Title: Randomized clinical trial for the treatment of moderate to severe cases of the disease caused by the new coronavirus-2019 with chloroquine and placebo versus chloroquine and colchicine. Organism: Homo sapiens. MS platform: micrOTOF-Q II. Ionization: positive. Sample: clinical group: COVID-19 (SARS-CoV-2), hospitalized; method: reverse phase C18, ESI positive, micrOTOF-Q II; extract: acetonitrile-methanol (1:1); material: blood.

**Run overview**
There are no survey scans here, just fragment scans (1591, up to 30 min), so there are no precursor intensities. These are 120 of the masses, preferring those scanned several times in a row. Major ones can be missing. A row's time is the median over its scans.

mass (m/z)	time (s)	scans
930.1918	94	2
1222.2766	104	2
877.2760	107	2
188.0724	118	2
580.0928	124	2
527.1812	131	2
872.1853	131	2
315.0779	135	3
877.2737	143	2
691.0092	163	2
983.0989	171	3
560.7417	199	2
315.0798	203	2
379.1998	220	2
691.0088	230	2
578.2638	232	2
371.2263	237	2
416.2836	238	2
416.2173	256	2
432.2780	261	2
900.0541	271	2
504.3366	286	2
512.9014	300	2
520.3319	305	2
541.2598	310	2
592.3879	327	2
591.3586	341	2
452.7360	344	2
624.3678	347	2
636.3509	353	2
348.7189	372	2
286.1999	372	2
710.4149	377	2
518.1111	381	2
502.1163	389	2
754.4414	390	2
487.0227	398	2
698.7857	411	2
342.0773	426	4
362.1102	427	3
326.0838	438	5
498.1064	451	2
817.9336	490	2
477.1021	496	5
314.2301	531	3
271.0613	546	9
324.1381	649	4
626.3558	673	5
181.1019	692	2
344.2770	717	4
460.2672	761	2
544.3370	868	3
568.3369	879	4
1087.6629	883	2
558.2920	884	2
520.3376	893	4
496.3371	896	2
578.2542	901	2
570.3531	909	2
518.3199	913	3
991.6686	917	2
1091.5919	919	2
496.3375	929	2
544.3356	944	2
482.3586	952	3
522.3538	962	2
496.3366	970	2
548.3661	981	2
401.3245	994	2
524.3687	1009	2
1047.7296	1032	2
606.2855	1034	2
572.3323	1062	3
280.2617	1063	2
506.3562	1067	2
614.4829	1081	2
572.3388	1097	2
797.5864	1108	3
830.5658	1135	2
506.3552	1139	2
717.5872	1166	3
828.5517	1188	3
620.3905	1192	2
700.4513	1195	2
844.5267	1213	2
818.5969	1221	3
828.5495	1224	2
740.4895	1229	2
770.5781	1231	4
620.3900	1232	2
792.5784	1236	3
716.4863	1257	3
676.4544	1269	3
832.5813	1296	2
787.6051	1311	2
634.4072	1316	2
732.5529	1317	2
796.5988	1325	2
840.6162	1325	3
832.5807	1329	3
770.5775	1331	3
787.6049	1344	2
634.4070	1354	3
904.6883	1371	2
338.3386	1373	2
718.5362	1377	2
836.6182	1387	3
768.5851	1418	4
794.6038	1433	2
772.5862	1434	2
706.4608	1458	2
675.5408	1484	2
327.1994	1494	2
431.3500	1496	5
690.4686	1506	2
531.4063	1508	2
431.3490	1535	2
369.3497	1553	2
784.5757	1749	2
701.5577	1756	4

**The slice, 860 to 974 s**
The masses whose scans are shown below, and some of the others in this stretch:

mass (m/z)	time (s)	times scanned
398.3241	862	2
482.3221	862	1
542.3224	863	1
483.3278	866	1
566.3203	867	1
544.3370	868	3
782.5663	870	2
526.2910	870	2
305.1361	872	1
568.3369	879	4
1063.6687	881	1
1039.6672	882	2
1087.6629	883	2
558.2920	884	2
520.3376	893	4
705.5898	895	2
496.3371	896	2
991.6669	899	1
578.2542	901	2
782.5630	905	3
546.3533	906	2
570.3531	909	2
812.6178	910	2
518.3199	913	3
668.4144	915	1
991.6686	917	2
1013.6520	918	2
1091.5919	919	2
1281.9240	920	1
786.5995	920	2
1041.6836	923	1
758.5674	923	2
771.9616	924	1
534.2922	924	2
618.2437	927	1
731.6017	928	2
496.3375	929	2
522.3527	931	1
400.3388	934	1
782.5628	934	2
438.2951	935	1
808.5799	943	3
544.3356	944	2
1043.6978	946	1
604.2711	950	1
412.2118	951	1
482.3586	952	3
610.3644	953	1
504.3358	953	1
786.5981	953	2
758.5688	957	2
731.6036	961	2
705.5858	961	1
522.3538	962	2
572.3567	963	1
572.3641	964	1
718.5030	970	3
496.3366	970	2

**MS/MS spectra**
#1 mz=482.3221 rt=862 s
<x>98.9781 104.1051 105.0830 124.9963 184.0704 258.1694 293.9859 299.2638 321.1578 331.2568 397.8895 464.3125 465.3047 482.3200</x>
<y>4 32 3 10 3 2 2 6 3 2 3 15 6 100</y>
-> Losses from the precursor: H2O to 464.3125. Small ions: 104.1051 C5H14NO+. Often a marker: 104.1051 (choline); isomers are possible.

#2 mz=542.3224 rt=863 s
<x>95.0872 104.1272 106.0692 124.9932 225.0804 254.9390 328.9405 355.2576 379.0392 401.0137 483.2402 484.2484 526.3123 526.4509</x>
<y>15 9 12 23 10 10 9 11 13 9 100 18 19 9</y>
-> Composition C26H50NNaO7P+; not identified further. Another ion of the same compound would help confirm this.

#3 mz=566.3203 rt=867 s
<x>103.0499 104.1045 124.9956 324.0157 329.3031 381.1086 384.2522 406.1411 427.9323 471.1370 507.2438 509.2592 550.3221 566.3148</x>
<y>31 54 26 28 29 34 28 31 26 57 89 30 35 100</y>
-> Composition C28H50NNaO7P+; not identified further. Another ion of the same compound would help confirm this. Some main peaks are unassigned, so the spectrum may be mixed.

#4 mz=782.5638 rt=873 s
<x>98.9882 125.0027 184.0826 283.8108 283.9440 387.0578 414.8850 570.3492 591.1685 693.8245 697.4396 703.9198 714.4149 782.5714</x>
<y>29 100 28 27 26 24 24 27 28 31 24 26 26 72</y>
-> Tentatively the lipid PC 36:4 (C44H80NO8P, [M+H]+). Some main peaks are unassigned, so the spectrum may be mixed.

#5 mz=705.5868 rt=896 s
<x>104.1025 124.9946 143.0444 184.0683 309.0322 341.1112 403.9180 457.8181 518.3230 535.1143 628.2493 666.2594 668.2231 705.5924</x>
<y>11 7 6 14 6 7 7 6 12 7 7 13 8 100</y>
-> Ion formula probably C39H82N2O6P+.

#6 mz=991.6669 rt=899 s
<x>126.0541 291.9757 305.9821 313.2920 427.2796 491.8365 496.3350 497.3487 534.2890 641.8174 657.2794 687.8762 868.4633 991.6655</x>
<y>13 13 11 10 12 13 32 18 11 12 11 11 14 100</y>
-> Ion formula probably C48H101N2O14P2+. Another ion of the same compound would help confirm this.

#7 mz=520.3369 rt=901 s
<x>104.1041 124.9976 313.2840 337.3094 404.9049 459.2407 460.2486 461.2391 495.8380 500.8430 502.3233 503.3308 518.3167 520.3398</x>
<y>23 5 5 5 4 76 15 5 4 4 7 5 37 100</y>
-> Ion formula probably C26H51NO7P+. Some main peaks are unassigned, so the spectrum may be mixed.

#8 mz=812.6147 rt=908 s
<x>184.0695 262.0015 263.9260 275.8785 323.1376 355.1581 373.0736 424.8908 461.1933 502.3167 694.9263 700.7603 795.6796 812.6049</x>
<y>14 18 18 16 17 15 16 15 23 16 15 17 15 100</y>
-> Ion formula probably C46H87NO8P+.

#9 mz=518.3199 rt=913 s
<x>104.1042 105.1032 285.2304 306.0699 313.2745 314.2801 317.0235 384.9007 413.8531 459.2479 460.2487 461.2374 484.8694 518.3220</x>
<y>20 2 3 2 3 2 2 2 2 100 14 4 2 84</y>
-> Tentatively the lipid LPC 16:0 (C24H50NO7P, [M+Na]+). This scan alone may not settle the call.
Assigned peaks:
m/z 459.2479 C21H41NaO7P+ (C3H9N lost)
m/z 518.3220 C24H50NNaO7P+ (precursor)

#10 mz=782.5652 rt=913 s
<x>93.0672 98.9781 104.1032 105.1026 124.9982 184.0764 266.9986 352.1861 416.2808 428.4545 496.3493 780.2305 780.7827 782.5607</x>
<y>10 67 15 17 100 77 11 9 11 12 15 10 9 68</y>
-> Likely the lipid PC 36:4 (C44H80NO8P, [M+H]+).
Assigned peaks:
m/z 124.9982 C2H6O4P+
m/z 184.0764 C12H10NO+
m/z 416.2808 C25H38NO4+
m/z 782.5607 C44H81NO8P+ (precursor)

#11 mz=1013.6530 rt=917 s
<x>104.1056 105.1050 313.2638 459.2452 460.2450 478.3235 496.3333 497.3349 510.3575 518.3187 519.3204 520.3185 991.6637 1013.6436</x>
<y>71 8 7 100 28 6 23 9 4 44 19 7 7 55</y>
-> Likely the lipid LPC 16:0 (C24H50NO7P, [2M+Na]+). Another ion of the same compound would help confirm this.
Assigned peaks:
m/z 104.1056 C5H14NO+
m/z 1013.6436 C48H100N2NaO14P2+ (precursor)

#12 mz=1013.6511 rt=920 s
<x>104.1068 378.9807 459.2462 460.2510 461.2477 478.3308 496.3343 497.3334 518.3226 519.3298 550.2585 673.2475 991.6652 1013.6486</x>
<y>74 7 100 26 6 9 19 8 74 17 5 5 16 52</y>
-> Composition C48H100N2NaO14P2+; not identified further. Class: Glycerophospholipids.
Assigned peaks:
m/z 104.1068 C5H14NO+
m/z 1013.6486 C48H100N2NaO14P2+ (precursor)

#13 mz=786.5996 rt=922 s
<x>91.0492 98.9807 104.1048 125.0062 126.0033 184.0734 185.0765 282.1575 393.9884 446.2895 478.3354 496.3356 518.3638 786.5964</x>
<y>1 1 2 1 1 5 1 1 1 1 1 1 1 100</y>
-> Lipid: PC 36:2 (C44H84NO8P, [M+H]+).
Assigned peaks:
m/z 446.2895 C19H45NO8P+
m/z 496.3356 C24H51NO7P+
m/z 786.5964 C44H85NO8P+ (precursor)

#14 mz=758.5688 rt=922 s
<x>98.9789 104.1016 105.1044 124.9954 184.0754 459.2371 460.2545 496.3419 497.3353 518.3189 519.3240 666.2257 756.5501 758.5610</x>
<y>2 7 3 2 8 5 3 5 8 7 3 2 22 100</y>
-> Ion formula probably C42H81NO8P+.

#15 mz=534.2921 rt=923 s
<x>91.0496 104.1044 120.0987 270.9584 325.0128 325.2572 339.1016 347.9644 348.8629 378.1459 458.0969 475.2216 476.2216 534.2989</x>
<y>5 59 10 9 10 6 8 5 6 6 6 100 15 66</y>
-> Tentatively the lipid LPC 16:0 (C24H50NO7P, [M+K]+). Another ion of the same compound would help confirm this.
Assigned peaks:
m/z 378.1459 C14H30KNO6P+
m/z 475.2216 C21H41KO7P+ (C3H9N lost)
m/z 534.2989 C24H50KNO7P+ (precursor)

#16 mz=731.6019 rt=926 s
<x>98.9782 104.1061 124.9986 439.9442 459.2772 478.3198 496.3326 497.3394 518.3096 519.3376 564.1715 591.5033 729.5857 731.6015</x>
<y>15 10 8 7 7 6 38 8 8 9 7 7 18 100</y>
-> Ion formula probably C41H84N2O6P+. This scan alone may not settle the call.

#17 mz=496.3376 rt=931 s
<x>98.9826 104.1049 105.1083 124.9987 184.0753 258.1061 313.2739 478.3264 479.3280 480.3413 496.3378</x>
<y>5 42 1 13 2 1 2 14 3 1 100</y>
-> Comes out with scan 15, and the two masses fit one molecule, C24H50NO7P, as [M+K]+ there and [M+H]+ here. The ion is then C24H51NO7P+.

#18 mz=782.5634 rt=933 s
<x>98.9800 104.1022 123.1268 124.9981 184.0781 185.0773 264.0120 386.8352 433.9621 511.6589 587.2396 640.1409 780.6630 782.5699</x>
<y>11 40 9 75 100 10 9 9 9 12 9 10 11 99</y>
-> Composition C44H81NO8P+; not identified further. Some main peaks are unassigned, so the spectrum may be mixed.

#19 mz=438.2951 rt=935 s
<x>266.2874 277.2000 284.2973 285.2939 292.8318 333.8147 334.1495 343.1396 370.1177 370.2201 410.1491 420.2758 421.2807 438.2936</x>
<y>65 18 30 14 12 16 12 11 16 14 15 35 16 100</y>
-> Ion formula probably C21H45NO6P+. Some main peaks are unassigned, so the spectrum may be mixed.

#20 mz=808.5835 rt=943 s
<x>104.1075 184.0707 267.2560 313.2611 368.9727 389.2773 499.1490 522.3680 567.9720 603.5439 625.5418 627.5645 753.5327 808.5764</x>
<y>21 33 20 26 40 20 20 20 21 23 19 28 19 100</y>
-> [M+H]+ of PC 38:5, C46H82NO8P (rule-based lipid annotation).
Assigned peaks:
m/z 104.1075 C5H14NO+
m/z 389.2773 C21H42O4P+
m/z 522.3680 C30H53NO4P+
m/z 753.5327 C43H78O8P+ (C3H5N lost)
m/z 808.5764 C46H83NO8P+ (precursor)

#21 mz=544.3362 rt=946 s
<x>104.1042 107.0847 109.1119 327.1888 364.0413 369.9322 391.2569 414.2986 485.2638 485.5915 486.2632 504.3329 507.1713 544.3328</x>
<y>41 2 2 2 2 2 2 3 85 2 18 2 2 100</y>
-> Ion formula probably C26H52NNaO7P+. This scan alone may not settle the call.
Assigned peaks:
m/z 485.2638 C23H43NaO7P+ (C3H9N lost)
m/z 544.3328 C26H52NNaO7P+ (precursor)

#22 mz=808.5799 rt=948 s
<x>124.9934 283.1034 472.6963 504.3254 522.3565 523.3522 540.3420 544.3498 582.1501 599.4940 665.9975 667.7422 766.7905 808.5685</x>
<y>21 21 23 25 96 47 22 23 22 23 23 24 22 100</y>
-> Composition C44H84NNaO8P+; not identified further. Another ion of the same compound would help confirm this.

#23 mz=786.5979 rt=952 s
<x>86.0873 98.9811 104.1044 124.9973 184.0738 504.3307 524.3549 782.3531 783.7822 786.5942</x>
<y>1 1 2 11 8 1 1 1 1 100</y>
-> [M+H]+ of PC 36:2, C44H84NO8P (rule-based lipid annotation).

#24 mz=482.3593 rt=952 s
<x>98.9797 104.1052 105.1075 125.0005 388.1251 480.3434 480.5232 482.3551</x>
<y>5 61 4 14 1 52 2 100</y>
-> Likely the lipid LPC O-16:0 (C24H52NO6P, [M+H]+).
Assigned peaks:
m/z 104.1052 C5H14NO+
m/z 125.0005 C2H6O4P+
m/z 482.3551 C24H53NO6P+ (precursor)

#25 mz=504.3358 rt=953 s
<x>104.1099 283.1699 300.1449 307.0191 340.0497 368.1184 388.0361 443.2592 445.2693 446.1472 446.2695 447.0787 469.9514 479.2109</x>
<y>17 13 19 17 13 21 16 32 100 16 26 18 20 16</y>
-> Composition C24H52NNaO6P+; not identified further. Another ion of the same compound would help confirm this. Some main peaks are unassigned, so the spectrum may be mixed.

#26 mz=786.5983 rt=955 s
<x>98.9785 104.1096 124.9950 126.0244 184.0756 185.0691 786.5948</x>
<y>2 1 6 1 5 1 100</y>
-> Composition C44H85NO8P+; not identified further.

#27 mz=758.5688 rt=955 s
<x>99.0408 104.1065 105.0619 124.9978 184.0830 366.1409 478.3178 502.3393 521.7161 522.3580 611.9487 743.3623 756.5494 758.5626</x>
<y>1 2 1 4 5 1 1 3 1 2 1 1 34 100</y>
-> Ion formula probably C42H81NO8P+.

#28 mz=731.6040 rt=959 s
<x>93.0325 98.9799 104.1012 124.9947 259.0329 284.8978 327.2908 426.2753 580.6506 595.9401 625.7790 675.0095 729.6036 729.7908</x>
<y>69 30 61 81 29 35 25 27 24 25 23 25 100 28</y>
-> Ion formula probably C41H84N2O6P+.

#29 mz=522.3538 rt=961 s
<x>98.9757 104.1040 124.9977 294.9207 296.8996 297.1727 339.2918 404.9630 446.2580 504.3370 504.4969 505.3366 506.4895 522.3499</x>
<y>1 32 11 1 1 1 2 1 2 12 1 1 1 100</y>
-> Ion formula probably C26H53NO7P+. This scan alone may not settle the call.

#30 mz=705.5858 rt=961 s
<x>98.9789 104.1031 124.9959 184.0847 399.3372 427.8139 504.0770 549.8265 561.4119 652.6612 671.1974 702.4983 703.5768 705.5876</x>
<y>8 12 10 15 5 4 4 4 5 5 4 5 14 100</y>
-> Ion formula probably C39H82N2O6P+.

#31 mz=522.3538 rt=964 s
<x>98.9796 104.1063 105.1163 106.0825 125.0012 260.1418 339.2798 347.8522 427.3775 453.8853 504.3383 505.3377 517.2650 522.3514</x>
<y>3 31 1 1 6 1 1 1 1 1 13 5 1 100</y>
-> Composition C26H53NO7P+; not identified further. Class: Glycerophospholipids.
Assigned peaks:
m/z 104.1063 C5H14NO+
m/z 427.3775 C26H51O4+ (H2NO3P lost)
m/z 504.3383 C26H51NO6P+ (H2O lost)
m/z 522.3514 C26H53NO7P+ (precursor)

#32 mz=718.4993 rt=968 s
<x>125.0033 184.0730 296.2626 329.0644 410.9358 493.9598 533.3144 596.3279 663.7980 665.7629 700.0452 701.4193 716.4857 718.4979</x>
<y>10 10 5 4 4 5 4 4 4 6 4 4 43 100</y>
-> Tentative formulas, best first: C38H73NO9P+ 0.11.

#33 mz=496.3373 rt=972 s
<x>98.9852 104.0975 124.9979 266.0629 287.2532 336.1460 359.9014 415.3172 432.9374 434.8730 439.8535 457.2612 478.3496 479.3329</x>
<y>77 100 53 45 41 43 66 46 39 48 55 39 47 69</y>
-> Ion formula probably C24H51NO7P+.

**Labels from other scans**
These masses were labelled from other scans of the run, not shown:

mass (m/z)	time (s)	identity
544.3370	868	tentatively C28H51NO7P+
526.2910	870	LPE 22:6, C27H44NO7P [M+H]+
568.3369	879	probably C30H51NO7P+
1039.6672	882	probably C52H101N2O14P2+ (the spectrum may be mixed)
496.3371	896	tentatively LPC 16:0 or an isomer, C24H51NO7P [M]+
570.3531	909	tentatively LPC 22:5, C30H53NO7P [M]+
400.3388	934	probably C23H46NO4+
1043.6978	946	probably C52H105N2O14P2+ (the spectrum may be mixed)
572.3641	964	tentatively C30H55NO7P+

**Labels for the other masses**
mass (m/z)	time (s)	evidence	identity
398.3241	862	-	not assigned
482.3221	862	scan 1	not assigned
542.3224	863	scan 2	probably C26H50NNaO7P+
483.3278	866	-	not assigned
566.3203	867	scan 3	probably C28H50NNaO7P+ (the spectrum may be mixed)
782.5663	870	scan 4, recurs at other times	tentatively PC 36:4, C44H80NO8P [M+H]+ (the spectrum may be mixed) (perhaps background, or a peak's tail)
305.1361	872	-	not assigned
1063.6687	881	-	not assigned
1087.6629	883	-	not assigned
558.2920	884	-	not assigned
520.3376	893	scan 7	tentatively C26H51NO7P+ (the spectrum may be mixed)
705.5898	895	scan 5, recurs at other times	tentatively C39H82N2O6P+ (perhaps background, or a peak's tail)
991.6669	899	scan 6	tentatively C48H101N2O14P2+
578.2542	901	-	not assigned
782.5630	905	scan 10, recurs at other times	likely PC 36:4, C44H80NO8P [M+H]+ (perhaps background, or a peak's tail)
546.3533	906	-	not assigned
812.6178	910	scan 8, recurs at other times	tentatively C46H87NO8P+ (perhaps background, or a peak's tail)
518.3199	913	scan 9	tentatively LPC 16:0, C24H50NO7P [M+Na]+
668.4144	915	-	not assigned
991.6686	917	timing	probably [2M+H]+ of the molecule that gives 1013.6520 (likely LPC 16:0)
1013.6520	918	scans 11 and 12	likely LPC 16:0, C24H50NO7P [2M+Na]+
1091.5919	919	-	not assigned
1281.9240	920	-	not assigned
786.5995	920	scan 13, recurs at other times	PC 36:2, C44H84NO8P [M+H]+ (perhaps background, or a peak's tail)
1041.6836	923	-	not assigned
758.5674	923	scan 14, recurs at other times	tentatively C42H81NO8P+ (perhaps background, or a peak's tail)
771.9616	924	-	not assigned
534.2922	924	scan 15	tentatively LPC 16:0, C24H50NO7P [M+K]+
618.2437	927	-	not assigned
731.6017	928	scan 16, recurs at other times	tentatively C41H84N2O6P+ (perhaps background, or a peak's tail)
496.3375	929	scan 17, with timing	probably [M+H]+ of the molecule that gives 534.2922 (tentatively LPC 16:0)
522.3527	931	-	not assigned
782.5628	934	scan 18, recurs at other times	probably C44H81NO8P+ (the spectrum may be mixed) (perhaps background, or a peak's tail)
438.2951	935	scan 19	tentatively C21H45NO6P+ (the spectrum may be mixed)
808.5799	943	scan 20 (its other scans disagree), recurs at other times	PC 38:5, C46H82NO8P [M+H]+ (perhaps background, or a peak's tail)
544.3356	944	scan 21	tentatively C26H52NNaO7P+
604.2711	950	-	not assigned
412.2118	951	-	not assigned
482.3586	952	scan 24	likely LPC O-16:0, C24H52NO6P [M+H]+
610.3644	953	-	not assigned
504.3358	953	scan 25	probably C24H52NNaO6P+ (the spectrum may be mixed)
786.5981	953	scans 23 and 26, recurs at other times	PC 36:2, C44H84NO8P [M+H]+ (perhaps background, or a peak's tail)
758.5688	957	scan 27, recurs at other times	tentatively C42H81NO8P+ (perhaps background, or a peak's tail)
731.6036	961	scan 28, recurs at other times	tentatively C41H84N2O6P+ (perhaps background, or a peak's tail)
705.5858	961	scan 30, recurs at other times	tentatively C39H82N2O6P+ (perhaps background, or a peak's tail)
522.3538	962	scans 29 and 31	tentatively C26H53NO7P+
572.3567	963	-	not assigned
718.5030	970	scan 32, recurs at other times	not assigned (perhaps background, or a peak's tail)
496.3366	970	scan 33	tentatively C24H51NO7P+

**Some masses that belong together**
- At 918 s, 2 masses probably come from one molecule, likely LPC 16:0 (C24H50NO7P): 1013.6520 [2M+Na]+ and 991.6686 [2M+H]+.
- At 924 s, 2 masses probably come from one molecule, tentatively LPC 16:0 (C24H50NO7P): 534.2922 [M+K]+ and 496.3375 [M+H]+.